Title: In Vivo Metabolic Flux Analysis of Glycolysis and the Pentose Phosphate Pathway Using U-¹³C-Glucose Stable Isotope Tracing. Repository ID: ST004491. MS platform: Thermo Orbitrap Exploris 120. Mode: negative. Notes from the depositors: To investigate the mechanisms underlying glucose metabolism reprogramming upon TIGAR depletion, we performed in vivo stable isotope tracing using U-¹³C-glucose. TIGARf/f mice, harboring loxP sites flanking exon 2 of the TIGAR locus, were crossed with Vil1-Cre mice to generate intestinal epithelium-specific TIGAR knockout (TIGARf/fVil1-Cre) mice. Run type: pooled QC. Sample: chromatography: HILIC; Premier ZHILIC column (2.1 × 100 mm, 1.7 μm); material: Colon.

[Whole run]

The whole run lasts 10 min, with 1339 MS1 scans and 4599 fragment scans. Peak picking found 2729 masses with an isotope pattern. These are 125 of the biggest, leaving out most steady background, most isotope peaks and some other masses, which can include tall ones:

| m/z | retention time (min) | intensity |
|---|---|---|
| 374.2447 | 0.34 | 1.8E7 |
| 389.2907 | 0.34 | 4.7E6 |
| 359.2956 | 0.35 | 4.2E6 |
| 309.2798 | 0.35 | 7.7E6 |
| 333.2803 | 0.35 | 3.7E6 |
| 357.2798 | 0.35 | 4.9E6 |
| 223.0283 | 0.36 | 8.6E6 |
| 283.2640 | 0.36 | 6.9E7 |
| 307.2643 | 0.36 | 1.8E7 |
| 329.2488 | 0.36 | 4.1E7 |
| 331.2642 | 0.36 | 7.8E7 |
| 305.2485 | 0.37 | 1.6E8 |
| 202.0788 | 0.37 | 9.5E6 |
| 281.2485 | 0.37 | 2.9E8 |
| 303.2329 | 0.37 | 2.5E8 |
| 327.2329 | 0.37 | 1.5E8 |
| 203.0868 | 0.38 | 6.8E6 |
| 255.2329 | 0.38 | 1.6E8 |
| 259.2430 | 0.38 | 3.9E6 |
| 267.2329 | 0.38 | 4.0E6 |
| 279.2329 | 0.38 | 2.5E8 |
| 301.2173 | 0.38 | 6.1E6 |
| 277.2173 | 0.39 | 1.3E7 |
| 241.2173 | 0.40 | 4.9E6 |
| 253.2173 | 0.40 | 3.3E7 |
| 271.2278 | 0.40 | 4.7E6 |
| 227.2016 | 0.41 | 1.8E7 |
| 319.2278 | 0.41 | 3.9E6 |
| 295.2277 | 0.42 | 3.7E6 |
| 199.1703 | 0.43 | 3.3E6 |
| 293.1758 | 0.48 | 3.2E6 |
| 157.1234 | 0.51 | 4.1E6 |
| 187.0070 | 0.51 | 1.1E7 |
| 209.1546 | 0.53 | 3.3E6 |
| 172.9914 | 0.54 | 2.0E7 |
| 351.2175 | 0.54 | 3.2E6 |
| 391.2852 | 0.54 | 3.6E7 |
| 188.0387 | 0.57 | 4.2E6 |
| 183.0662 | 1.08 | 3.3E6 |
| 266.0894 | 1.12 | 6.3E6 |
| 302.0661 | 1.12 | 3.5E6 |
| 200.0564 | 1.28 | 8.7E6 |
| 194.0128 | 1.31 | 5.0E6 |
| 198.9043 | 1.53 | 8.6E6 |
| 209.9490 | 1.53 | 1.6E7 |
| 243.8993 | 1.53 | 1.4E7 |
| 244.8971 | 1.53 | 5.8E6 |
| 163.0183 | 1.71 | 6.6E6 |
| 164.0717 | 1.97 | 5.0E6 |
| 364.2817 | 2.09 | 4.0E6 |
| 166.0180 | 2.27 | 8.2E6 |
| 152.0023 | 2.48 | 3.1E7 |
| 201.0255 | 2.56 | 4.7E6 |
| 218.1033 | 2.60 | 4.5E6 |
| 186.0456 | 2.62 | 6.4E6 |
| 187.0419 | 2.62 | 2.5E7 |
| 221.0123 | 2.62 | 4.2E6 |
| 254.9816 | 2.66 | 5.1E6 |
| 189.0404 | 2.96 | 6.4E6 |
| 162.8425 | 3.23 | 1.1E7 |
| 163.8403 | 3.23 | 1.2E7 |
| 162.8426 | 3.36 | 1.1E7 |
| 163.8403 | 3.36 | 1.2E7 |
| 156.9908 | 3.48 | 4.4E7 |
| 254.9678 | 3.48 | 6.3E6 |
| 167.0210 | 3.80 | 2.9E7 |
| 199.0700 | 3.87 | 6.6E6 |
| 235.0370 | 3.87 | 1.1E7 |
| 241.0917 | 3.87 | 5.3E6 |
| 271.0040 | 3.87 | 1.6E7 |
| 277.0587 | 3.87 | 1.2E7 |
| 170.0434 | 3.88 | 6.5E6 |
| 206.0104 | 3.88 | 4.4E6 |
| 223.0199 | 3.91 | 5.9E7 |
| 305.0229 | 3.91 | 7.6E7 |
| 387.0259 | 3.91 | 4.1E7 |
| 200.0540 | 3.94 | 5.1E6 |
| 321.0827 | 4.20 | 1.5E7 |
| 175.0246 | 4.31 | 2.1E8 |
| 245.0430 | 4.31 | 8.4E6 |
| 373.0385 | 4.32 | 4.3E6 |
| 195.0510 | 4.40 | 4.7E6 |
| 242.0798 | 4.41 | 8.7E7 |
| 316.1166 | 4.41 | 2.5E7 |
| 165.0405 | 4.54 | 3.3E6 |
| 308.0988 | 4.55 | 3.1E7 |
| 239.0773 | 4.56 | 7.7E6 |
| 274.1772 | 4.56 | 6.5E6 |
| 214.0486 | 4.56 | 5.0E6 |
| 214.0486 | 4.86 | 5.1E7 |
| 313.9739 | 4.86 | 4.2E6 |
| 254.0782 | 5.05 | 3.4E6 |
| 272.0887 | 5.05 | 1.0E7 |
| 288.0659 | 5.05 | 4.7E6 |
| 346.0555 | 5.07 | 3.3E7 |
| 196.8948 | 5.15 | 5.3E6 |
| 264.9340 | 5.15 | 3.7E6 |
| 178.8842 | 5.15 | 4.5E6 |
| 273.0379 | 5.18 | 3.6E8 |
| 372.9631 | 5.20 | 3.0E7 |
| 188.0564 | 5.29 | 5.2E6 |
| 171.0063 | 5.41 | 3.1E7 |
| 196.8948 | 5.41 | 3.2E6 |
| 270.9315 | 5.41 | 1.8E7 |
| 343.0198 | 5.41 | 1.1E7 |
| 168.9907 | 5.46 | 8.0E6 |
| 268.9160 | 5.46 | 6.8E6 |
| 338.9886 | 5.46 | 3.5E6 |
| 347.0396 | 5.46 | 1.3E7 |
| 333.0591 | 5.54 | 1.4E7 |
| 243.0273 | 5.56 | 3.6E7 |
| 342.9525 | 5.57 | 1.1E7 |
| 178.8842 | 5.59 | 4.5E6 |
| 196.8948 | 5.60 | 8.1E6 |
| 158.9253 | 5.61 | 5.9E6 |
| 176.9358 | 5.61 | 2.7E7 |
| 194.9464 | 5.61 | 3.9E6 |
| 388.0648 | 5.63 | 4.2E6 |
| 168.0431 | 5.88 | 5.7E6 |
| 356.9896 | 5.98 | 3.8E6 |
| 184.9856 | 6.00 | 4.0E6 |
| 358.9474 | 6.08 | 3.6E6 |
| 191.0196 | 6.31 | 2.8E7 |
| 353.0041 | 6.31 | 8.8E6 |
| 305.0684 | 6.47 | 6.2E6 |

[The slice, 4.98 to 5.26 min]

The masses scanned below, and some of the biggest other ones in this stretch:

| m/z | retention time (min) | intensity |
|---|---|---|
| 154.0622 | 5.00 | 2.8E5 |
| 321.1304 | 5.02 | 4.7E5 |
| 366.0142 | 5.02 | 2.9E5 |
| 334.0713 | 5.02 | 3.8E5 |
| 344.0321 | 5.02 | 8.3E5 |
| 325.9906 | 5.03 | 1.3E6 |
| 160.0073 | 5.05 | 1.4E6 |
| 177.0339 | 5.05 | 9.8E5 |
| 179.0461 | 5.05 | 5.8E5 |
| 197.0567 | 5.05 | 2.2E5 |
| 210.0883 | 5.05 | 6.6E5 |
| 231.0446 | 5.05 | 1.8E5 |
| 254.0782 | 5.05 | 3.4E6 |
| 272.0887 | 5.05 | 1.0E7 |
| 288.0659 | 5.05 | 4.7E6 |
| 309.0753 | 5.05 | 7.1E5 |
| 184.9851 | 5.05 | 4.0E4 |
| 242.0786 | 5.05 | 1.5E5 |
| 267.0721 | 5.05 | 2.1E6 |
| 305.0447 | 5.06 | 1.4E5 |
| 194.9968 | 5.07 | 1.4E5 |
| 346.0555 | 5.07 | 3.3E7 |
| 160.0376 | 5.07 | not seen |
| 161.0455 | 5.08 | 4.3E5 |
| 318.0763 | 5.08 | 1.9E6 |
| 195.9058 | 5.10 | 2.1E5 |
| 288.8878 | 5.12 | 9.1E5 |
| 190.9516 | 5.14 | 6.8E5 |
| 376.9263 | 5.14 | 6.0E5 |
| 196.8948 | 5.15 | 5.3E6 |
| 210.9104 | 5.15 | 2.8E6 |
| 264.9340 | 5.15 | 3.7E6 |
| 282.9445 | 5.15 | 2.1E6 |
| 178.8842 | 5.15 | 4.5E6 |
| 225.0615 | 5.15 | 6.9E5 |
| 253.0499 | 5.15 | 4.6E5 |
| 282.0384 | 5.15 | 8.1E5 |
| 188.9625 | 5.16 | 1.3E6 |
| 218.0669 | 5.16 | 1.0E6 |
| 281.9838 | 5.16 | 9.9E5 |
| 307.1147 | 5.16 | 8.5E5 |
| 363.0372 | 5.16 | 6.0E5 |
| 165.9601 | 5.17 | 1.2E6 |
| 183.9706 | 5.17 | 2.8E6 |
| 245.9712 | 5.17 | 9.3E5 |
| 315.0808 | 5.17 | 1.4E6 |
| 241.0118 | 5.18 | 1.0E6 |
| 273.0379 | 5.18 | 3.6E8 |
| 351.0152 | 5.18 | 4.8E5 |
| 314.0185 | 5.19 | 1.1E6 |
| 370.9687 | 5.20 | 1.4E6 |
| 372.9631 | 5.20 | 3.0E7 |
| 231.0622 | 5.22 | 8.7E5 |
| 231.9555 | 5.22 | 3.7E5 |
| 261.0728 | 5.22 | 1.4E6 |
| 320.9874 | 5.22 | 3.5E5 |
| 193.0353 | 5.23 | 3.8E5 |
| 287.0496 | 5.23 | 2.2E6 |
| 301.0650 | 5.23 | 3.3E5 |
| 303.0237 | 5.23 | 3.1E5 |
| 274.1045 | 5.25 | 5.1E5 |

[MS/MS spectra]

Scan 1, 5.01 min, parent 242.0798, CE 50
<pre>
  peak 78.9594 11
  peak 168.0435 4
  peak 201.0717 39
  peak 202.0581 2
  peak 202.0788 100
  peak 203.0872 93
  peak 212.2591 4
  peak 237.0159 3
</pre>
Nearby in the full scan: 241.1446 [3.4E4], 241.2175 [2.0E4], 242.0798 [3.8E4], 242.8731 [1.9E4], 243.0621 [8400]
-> Best ion formula, uncertain: C7H17NO6P-. The call may need more than this one scan. Much of the strong signal is not assigned to this ion.

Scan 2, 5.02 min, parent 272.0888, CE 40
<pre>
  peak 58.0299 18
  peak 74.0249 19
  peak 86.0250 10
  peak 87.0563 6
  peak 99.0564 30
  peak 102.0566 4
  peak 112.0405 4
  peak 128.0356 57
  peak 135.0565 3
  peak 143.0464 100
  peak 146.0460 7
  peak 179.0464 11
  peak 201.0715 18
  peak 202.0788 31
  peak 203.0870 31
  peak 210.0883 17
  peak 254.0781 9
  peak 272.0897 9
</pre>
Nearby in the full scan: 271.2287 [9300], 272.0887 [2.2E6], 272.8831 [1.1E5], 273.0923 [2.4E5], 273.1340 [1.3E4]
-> Ion formula C10H14N3O6-; adduct and structure open. Confidence 1.00. Class: Carboxylic acids and derivatives.
Peak formulas, by exact mass: 272.0897: precursor | 254.0781: C10H12N3O5- (loss of H2O) | 210.0883: C9H12N3O3- (loss of CH2O3) | 179.0464: C8H7N2O3- (loss of C2H7NO3) | 146.0460: C5H8NO4- | 143.0464: C5H7N2O3- | 128.0356: C5H6NO3- | 112.0405: C5H6NO2- | 99.0564: C4H7N2O- | 87.0563: C3H7N2O- | 86.0250: C3H4NO2- | 74.0249: C2H4NO2- | 58.0299: C2H4NO-

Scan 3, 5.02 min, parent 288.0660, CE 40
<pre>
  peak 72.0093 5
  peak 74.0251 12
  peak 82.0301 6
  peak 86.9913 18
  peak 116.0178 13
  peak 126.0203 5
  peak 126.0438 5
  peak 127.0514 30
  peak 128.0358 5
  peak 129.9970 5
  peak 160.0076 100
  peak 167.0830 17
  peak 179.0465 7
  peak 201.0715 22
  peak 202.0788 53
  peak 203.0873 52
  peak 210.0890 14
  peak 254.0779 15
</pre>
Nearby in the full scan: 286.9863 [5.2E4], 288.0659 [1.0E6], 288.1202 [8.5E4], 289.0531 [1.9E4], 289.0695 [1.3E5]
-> Ion C10H14N3O5S-, likely [M-H]- of C10H15N3O5S; structure open. Confidence 0.96. Class: Carboxylic acids and derivatives.
Peak formulas, by exact mass: 254.0779: C10H12N3O5- (loss of H2S) | 210.0890: C9H12N3O3- (loss of CH2O2S) | 179.0465: C8H7N2O3- | 167.0830: C8H11N2O2- | 160.0076: C5H6NO3S- | 129.9970: C4H4NO2S- | 128.0358: C5H6NO3- | 127.0514: C5H7N2O2- | 126.0203: C5H4NO3- | 116.0178: C4H6NOS- | 86.9913: C3H3OS- | 82.0301: C4H4NO- | 74.0251: C2H4NO2- | 72.0093: C2H2NO2-
Chance of each structure for C10H15N3O5S [M-H]-: O=C(O)CNC(=O)C(CS)NC(=O)C1CCC(=O)N1 (in silico), p=8% | O=C(O)CNC(=O)C1CSC2(CCC(C(=O)O)N2)N1, p=4% | NC(CCC1=NC(C(=O)NCC(=O)O)CS1)C(=O)O, p=3% | none of these, p=85%

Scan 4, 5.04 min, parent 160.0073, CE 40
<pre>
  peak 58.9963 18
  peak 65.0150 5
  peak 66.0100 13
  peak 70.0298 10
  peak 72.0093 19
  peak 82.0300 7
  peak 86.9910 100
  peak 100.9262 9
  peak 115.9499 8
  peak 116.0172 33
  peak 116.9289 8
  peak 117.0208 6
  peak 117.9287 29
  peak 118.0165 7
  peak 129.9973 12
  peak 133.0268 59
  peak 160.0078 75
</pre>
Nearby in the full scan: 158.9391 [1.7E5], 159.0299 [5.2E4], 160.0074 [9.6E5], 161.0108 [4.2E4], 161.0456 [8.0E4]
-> Appears at about the same time as scan 3, which has this ion among its fragments, so it may be a piece broken off in the ion source. From this scan alone: Ion C5H6NO3S-, likely [M-H]- of C5H7NO3S; structure open. Confidence 0.98.
Peak formulas, by exact mass: 160.0078: precursor | 129.9973: C4H4NO2S- (loss of CH2O) | 116.0172: C4H6NOS- (loss of CO2) | 86.9910: C3H3OS- (loss of C2H3NO2) | 82.0300: C4H4NO- (loss of CH2O2S) | 72.0093: C2H2NO2- (loss of C3H4OS) | 70.0298: C3H4NO- (loss of C2H2O2S) | 58.9963: C2H3S-

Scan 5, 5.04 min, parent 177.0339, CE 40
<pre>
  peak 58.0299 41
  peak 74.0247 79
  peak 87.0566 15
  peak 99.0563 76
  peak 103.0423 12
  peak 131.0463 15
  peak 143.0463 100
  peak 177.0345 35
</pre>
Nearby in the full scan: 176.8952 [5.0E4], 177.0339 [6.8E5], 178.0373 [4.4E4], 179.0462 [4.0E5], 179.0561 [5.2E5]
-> Neutral formula C5H10N2O3S ([M-H]-); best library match Cys-gly, SMILES NC(CS)C(=O)NCC(=O)O. Belongs to Organic acids and derivatives / Carboxylic acids and derivatives.
Peak formulas, by exact mass: 177.0345: precursor | 143.0463: C5H7N2O3- (loss of H2S) | 131.0463: C4H7N2O3- (loss of CH2S) | 99.0563: C4H7N2O- (loss of CH2O2S) | 74.0247: C2H4NO2- glycinate | 58.0299: C2H4NO-

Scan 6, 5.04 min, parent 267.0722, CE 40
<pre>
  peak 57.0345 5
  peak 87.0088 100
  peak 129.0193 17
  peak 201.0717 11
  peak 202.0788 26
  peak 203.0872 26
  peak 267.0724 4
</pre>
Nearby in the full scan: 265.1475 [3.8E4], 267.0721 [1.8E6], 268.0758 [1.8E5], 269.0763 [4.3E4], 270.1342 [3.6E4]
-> Ion C9H15O9-, likely [M-H]- of C9H16O9; structure open. Confidence 0.99.
Peak formulas, by exact mass: 267.0724: precursor | 129.0193: C5H5O4- | 87.0088: C3H3O3- | 57.0345: C3H5O-
Chance of each structure for C9H16O9 [M-H]-: deamino-beta-neuraminic acid, O=C(O)C1(O)CC(O)C(O)C(C(O)C(O)CO)O1, p=40% | siaX, O=C(O)C(=O)CC(O)C(O)C(O)C(O)C(O)CO, p=38% | none of these, p=22%

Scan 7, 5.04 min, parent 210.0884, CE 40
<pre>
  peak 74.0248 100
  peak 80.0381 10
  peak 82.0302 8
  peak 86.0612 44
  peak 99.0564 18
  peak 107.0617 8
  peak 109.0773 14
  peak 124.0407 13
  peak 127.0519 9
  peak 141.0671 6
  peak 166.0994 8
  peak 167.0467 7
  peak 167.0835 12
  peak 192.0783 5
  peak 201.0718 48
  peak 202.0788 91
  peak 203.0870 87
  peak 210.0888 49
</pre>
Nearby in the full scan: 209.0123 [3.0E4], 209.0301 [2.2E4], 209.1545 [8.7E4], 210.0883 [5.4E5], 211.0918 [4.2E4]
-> Elutes with scan 3, which has this ion among its fragments, so it may be a piece broken off in the ion source. Going by this scan only: Ion C9H12N3O3-, likely [M-H]- of C9H13N3O3; structure open.

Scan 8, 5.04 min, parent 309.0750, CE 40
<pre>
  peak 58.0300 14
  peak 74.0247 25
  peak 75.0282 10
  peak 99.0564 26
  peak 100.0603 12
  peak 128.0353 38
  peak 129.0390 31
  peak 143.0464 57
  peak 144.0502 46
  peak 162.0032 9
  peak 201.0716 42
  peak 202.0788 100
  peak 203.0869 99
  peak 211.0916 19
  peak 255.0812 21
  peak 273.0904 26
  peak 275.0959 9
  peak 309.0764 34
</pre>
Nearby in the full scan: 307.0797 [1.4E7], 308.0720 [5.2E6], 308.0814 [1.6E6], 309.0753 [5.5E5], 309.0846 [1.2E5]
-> Low-mass fragments fit 143.0464 C5H7N2O3-, 128.0353 C5H6NO3-, 99.0564 C4H7N2O-, 74.0247 C2H4NO2-, 58.0300 C2H4NO-. Commonly read as 74.0247 (glycinate), though other structures fit. No formula scored well. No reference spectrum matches.

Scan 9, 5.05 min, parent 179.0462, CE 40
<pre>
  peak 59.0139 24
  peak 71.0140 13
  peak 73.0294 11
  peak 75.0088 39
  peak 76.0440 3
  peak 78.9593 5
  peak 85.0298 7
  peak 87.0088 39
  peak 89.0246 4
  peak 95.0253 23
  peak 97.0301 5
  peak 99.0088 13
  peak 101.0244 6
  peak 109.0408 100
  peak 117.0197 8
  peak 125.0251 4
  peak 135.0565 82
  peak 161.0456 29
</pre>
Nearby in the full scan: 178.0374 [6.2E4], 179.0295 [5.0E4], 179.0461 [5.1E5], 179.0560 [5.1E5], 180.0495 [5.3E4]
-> Elutes with scan 2, which has this ion among its fragments, so it may be a piece formed before the scan. Going by this scan only: Ion formula C8H7N2O3-; adduct and structure open. Confidence 0.98.
Peak formulas, by exact mass: 135.0565: C7H7N2O- (loss of CO2) | 125.0251: C6H5O3- (loss of C2H2N2) | 109.0408: C5H5N2O- (loss of C3H2O2) | 101.0244: C4H5O3- (loss of C4H2N2) | 99.0088: C4H3O3- (loss of C4H4N2) | 95.0253: C4H3N2O- (loss of C4H4O2) | 87.0088: C3H3O3- (loss of C5H4N2) | 85.0298: C4H5O2- (loss of C4H2N2O) | 75.0088: C2H3O3- | 71.0140: C3H3O2- | 59.0139: C2H3O2-

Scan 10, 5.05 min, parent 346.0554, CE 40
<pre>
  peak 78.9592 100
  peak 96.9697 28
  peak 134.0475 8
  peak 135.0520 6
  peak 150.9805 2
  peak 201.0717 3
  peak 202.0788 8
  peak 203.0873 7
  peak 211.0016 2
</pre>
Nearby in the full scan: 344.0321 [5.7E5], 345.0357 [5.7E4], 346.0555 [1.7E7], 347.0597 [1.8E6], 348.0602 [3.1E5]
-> [M-H]- of adenosine 5'-monophosphate (C10H14N5O7P); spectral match. Nc1ncnc2c1ncn2C1OC(COP(=O)(O)O)C(O)C1O Could also be 3'-AMP (Nc1ncnc2c1ncn2C1OC(CO)C(OP(=O)(O)O)C1O). Class: Nucleosides, nucleotides, and analogues > Purine nucleotides.
Peak formulas, by exact mass: 211.0016: C5H8O7P- | 150.9805: C3H4O5P- | 134.0475: C5H4N5- | 96.9697: H2O4P- | 78.9592: O3P-

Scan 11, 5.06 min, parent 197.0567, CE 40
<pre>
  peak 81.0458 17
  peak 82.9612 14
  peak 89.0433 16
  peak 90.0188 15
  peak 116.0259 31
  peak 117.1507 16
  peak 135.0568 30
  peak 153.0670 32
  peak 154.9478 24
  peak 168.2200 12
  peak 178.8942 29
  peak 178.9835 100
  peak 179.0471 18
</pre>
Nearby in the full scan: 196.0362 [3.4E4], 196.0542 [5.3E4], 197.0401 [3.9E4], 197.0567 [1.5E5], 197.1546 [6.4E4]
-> Best ion formula, uncertain: C8H9N2O4-.

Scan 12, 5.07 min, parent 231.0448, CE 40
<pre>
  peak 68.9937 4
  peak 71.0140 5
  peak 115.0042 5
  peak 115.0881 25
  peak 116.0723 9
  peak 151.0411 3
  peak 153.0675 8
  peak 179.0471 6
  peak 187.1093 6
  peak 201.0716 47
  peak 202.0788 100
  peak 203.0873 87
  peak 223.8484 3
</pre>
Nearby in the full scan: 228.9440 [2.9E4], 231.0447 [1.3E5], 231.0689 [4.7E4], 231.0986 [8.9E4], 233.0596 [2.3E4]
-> Low-mass fragments fit 153.0675 C7H9N2O2-, 71.0140 C3H3O2-. No formula scored well. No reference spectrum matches. The spectrum may be mixed.

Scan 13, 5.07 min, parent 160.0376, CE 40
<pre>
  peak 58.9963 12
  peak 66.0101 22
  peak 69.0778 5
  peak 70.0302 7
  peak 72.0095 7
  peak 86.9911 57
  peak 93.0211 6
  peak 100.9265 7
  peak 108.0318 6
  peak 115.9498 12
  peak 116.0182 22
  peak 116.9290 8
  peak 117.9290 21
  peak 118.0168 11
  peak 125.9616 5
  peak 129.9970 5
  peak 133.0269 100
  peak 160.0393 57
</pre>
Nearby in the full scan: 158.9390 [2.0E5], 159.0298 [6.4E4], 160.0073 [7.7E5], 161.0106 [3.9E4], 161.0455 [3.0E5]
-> Ion C5H2N7-, likely [M-H]- of C5H3N7; structure open. Confidence 0.79.

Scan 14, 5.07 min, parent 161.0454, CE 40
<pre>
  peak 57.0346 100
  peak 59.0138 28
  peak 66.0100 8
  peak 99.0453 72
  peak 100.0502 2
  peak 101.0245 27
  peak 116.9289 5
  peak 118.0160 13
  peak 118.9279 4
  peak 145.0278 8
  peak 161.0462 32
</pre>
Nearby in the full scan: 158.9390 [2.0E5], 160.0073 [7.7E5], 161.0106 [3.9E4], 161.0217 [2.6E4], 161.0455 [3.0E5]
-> Ion formula C6H9O5-; adduct and structure open. Confidence 1.00. Class: Fatty Acyls.
Peak formulas, by exact mass: 161.0462: precursor | 101.0245: C4H5O3- (loss of C2H4O2) | 99.0453: C5H7O2- (loss of CH2O3) | 59.0138: C2H3O2- | 57.0346: C3H5O-

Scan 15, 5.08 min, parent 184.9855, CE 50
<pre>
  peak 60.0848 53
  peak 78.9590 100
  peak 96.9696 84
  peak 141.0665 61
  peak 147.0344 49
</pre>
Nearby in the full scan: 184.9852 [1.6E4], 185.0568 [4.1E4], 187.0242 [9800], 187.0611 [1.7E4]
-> [M-H]- of C3H7O7P; a weak lead is 2-phosphoglyceric acid, O=C(O)C(CO)OP(=O)(O)O or something close to it. Confidence 0.52. The spectrum may be mixed.
Peak formulas, by exact mass: 96.9696: H2O4P- (loss of C3H4O3) | 78.9590: O3P-
Chance of each structure for C3H7O7P [M-H]-: 2-phosphoglyceric acid, O=C(O)C(CO)OP(=O)(O)O, p=46% | 3-phosphoglyceric acid, O=C(O)C(O)COP(=O)(O)O, p=34% | none of these, p=20%

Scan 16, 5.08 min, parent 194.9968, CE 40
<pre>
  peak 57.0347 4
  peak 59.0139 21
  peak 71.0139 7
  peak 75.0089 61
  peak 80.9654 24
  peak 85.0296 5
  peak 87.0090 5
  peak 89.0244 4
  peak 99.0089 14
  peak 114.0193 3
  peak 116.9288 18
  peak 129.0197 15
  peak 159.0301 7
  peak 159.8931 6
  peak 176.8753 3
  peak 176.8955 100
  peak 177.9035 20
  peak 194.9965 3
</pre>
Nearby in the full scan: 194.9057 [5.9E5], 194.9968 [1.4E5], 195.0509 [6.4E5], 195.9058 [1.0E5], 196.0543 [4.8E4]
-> Low-mass fragments fit 129.0197 C5H5O4-, 99.0089 C4H3O3-, 85.0296 C4H5O2-, 75.0089 C2H3O3-, 71.0139 C3H3O2-, 59.0139 C2H3O2-. No formula scored well. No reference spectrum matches. The spectrum may be mixed.

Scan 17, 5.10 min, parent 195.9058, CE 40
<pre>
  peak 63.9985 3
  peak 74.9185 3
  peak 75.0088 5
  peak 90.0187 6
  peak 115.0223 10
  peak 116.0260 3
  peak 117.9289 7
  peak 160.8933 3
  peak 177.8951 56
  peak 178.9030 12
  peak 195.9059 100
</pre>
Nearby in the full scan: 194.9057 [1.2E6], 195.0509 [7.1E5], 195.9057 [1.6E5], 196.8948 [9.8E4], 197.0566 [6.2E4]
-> Reads as inorganic or metal-containing ion. Confidence 0.80.

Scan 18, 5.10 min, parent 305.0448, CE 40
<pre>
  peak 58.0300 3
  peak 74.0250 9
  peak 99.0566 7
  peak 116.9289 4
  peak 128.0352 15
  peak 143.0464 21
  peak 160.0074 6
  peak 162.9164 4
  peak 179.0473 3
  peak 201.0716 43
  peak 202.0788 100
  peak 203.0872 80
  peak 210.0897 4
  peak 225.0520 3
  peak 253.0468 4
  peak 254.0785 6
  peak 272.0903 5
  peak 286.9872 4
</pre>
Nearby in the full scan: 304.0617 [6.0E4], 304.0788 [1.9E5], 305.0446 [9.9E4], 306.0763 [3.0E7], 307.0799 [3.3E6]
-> Low-mass fragments fit 143.0464 C5H7N2O3-, 128.0352 C5H6NO3-, 99.0566 C4H7N2O-, 74.0250 C2H4NO2-. No formula scored well. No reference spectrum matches. The spectrum may be mixed.

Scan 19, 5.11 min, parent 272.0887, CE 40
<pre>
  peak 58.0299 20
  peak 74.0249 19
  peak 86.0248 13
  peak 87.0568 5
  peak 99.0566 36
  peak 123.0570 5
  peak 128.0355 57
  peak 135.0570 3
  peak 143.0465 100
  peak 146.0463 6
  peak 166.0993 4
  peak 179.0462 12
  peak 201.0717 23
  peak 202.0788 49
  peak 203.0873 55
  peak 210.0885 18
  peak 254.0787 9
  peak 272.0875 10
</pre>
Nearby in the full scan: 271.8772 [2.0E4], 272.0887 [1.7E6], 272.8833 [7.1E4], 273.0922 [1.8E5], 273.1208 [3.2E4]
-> [M-H]- of C10H15N3O6; a weak lead is C=C(NC(=O)CCC(N)C(=O)O)C(=O)NCC(=O)O or something close to it. Confidence 0.51. Class: Carboxylic acids and derivatives.
Peak formulas, by exact mass: 272.0875: precursor | 254.0787: C10H12N3O5- (loss of H2O) | 210.0885: C9H12N3O3- (loss of CH2O3) | 179.0462: C8H7N2O3- (loss of C2H7NO3) | 146.0463: C5H8NO4- | 143.0465: C5H7N2O3- | 128.0355: C5H6NO3- | 123.0570: C6H7N2O- | 99.0566: C4H7N2O- | 87.0568: C3H7N2O- | 86.0248: C3H4NO2- | 74.0249: C2H4NO2- | 58.0299: C2H4NO-
Chance of each structure for C10H15N3O6 [M-H]-: C=C(NC(=O)CCC(N)C(=O)O)C(=O)NCC(=O)O, p=43% | CC1C(=O)NCC(=O)ON1C(=O)C(N)CCC(=O)O, p=3% | none of these, p=54%

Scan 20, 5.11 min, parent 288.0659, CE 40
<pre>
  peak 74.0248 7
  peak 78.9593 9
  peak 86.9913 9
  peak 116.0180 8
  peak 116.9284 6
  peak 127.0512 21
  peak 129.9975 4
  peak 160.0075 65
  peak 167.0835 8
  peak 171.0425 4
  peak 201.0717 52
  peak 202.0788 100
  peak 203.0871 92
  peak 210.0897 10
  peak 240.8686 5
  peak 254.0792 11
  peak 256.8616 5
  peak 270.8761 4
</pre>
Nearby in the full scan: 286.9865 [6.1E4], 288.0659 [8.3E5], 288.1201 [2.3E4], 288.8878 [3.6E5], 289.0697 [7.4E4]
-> Ion C10H14N3O5S-, likely [M-H]- of C10H15N3O5S; structure open. Confidence 0.95. Class: Carboxylic acids and derivatives.
Peak formulas, by exact mass: 254.0792: C10H12N3O5- (loss of H2S) | 167.0835: C8H11N2O2- | 160.0075: C5H6NO3S- | 129.9975: C4H4NO2S- | 127.0512: C5H7N2O2- | 116.0180: C4H6NOS- | 86.9913: C3H3OS- | 74.0248: C2H4NO2-
Chance of each structure for C10H15N3O5S [M-H]-: O=C(O)CNC(=O)C(CS)NC(=O)C1CCC(=O)N1 (in silico), p=8% | O=C(O)CNC(=O)C1CSC2(CCC(C(=O)O)N2)N1, p=4% | NC(CCC1=NC(C(=O)NCC(=O)O)CS1)C(=O)O, p=3% | none of these, p=85%

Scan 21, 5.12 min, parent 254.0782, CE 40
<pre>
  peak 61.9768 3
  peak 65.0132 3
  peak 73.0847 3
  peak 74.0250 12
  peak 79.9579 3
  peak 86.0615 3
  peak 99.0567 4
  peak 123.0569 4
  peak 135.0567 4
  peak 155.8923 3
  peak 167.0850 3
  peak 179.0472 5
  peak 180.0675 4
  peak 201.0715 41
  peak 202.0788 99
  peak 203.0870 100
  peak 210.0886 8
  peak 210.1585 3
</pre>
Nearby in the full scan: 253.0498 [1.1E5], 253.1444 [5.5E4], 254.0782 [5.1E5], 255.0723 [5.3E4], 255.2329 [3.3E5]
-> Comes out with scan 19, and the two masses fit one molecule, C10H15N3O6, as [M-H]- there and [M-H-H2O]- here. The ion is then C10H12N3O5-.

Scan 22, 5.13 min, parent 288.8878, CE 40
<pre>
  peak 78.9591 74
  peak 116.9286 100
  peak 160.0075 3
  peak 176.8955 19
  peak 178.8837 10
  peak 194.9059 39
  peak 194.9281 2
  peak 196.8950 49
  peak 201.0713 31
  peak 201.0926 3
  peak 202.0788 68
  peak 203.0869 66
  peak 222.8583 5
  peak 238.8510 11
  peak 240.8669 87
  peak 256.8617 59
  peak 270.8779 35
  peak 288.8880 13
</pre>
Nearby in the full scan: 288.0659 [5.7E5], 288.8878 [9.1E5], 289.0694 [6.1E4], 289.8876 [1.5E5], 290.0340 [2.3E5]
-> Reads as inorganic or metal-containing ion. Confidence 0.80.

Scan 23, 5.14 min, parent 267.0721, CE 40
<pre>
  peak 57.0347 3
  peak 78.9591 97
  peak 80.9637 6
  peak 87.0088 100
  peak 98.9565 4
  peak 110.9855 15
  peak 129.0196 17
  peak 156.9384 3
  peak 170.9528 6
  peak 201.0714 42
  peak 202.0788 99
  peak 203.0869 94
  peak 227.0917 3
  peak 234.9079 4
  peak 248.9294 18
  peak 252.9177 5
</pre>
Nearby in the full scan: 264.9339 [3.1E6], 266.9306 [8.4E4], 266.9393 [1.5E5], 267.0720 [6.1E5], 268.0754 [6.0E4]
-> Ion formula C9H15O9-; adduct and structure open. A better scan would help confirm this. Much of the strong signal is not assigned to this ion.

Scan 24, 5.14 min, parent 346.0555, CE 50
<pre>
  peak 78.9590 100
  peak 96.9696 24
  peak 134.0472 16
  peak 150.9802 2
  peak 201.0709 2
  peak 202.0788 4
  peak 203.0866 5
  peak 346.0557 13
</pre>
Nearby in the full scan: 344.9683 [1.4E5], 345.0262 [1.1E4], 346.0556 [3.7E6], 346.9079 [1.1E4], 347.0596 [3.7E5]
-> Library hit: adenosine 5'-monophosphate; C10H14N5O7P; [M-H]-; O1C(COP(=O)(O)O)C(O)C(O)C1n1cnc2c(N)ncnc21. Ambiguous: 3'-AMP (Nc1ncnc2c1ncn2C1OC(CO)C(OP(=O)(O)O)C1O) fits too. Belongs to Nucleosides, nucleotides, and analogues / Purine nucleotides.
Peak formulas, by exact mass: 346.0557: precursor | 150.9802: C3H4O5P- | 134.0472: C5H4N5- | 96.9696: H2O4P- | 78.9590: O3P-

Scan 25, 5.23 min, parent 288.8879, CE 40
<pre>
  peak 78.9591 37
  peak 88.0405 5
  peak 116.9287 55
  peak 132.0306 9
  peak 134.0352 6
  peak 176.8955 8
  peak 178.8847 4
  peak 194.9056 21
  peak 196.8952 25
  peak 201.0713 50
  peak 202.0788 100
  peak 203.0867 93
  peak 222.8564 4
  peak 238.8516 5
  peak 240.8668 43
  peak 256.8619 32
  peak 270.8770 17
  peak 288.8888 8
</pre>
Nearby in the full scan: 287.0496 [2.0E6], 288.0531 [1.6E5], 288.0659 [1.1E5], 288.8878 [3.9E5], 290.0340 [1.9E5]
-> Reads as inorganic or metal-containing ion. Confidence 0.80.

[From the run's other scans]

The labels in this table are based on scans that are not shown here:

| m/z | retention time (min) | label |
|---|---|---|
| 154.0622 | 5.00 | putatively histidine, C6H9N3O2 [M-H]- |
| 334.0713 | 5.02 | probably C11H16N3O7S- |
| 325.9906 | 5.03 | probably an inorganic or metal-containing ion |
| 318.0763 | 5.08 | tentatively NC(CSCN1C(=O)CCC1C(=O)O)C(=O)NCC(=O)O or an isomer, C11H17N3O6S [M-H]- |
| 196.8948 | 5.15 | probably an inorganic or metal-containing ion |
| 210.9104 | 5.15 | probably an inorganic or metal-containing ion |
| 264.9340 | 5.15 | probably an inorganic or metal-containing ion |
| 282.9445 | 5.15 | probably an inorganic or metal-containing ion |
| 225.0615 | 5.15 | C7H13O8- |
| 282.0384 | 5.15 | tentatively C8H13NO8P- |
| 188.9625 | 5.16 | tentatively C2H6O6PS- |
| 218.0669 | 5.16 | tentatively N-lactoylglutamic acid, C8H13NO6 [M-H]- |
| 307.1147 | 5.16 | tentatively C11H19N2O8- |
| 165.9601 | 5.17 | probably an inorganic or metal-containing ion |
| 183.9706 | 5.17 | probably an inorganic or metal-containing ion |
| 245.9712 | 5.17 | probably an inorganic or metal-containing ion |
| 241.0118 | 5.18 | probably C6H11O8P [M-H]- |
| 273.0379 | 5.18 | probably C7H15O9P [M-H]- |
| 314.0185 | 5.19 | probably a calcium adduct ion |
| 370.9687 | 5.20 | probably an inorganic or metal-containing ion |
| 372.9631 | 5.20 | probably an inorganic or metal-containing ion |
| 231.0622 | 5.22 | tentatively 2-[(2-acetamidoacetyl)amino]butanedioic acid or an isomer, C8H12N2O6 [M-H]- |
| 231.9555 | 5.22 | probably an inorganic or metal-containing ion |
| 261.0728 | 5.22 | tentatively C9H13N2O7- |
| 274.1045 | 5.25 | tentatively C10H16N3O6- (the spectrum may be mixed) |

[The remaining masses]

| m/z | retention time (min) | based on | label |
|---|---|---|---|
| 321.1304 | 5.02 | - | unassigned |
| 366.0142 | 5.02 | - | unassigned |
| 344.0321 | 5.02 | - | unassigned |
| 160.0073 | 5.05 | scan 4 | probably C5H7NO3S [M-H]- |
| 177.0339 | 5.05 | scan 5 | putatively Cys-gly, C5H10N2O3S [M-H]- |
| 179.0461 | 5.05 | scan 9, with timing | C8H7N2O3-, probably an in-source fragment of the molecule that gives 272.0887 (tentatively C=C(NC(=O)CCC(N)C(=O)O)C(=O)NCC(=O)O or an isomer) |
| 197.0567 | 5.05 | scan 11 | tentatively C8H9N2O4- |
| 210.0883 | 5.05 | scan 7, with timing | C9H12N3O3-, probably an in-source fragment of the molecule that gives 272.0887 (tentatively C=C(NC(=O)CCC(N)C(=O)O)C(=O)NCC(=O)O or an isomer) |
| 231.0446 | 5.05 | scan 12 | unassigned |
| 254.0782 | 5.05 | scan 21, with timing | probably [M-H-H2O]- of the molecule that gives 272.0887 (tentatively C=C(NC(=O)CCC(N)C(=O)O)C(=O)NCC(=O)O or an isomer) |
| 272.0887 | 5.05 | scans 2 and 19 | tentatively C=C(NC(=O)CCC(N)C(=O)O)C(=O)NCC(=O)O or an isomer, C10H15N3O6 [M-H]- |
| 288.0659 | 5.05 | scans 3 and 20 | probably C10H15N3O5S [M-H]- |
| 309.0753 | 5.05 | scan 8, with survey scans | probably an isotope peak of 306.0764 |
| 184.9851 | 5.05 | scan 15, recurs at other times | tentatively 2-phosphoglyceric acid or an isomer, C3H7O7P [M-H]- (the spectrum may be mixed) (perhaps background, or a peak's tail) |
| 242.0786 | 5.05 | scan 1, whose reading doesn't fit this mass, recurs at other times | unassigned (perhaps background, or a peak's tail) |
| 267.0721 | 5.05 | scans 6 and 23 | probably C9H16O9 [M-H]- |
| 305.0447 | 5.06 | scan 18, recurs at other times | unassigned (perhaps background, or a peak's tail) |
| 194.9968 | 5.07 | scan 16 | unassigned |
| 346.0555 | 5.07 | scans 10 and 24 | putatively adenosine 5'-monophosphate or an isomer, C10H14N5O7P [M-H]- |
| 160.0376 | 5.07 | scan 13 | probably C5H3N7 [M-H]- (not in the survey scan, so doubtful) |
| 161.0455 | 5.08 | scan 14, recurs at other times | C6H9O5- (perhaps background, or a peak's tail) |
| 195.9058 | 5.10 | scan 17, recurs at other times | probably an inorganic or metal-containing ion (perhaps background, or a peak's tail) |
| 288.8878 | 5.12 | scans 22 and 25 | probably an inorganic or metal-containing ion |
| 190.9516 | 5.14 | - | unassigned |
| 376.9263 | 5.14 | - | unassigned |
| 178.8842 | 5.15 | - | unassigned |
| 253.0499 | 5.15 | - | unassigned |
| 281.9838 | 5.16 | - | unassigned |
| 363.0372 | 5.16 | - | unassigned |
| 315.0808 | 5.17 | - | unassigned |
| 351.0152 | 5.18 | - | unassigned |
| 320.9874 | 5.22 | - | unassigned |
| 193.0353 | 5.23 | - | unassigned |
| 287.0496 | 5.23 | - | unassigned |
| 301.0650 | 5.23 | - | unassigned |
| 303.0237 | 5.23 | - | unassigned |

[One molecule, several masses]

- At 5.05 min, 4 masses probably come from one molecule, tentatively C=C(NC(=O)CCC(N)C(=O)O)C(=O)NCC(=O)O or an isomer (C10H15N3O6): 272.0887 [M-H]-, 254.0782 [M-H-H2O]-, 179.0461 fragment and 210.0883 fragment.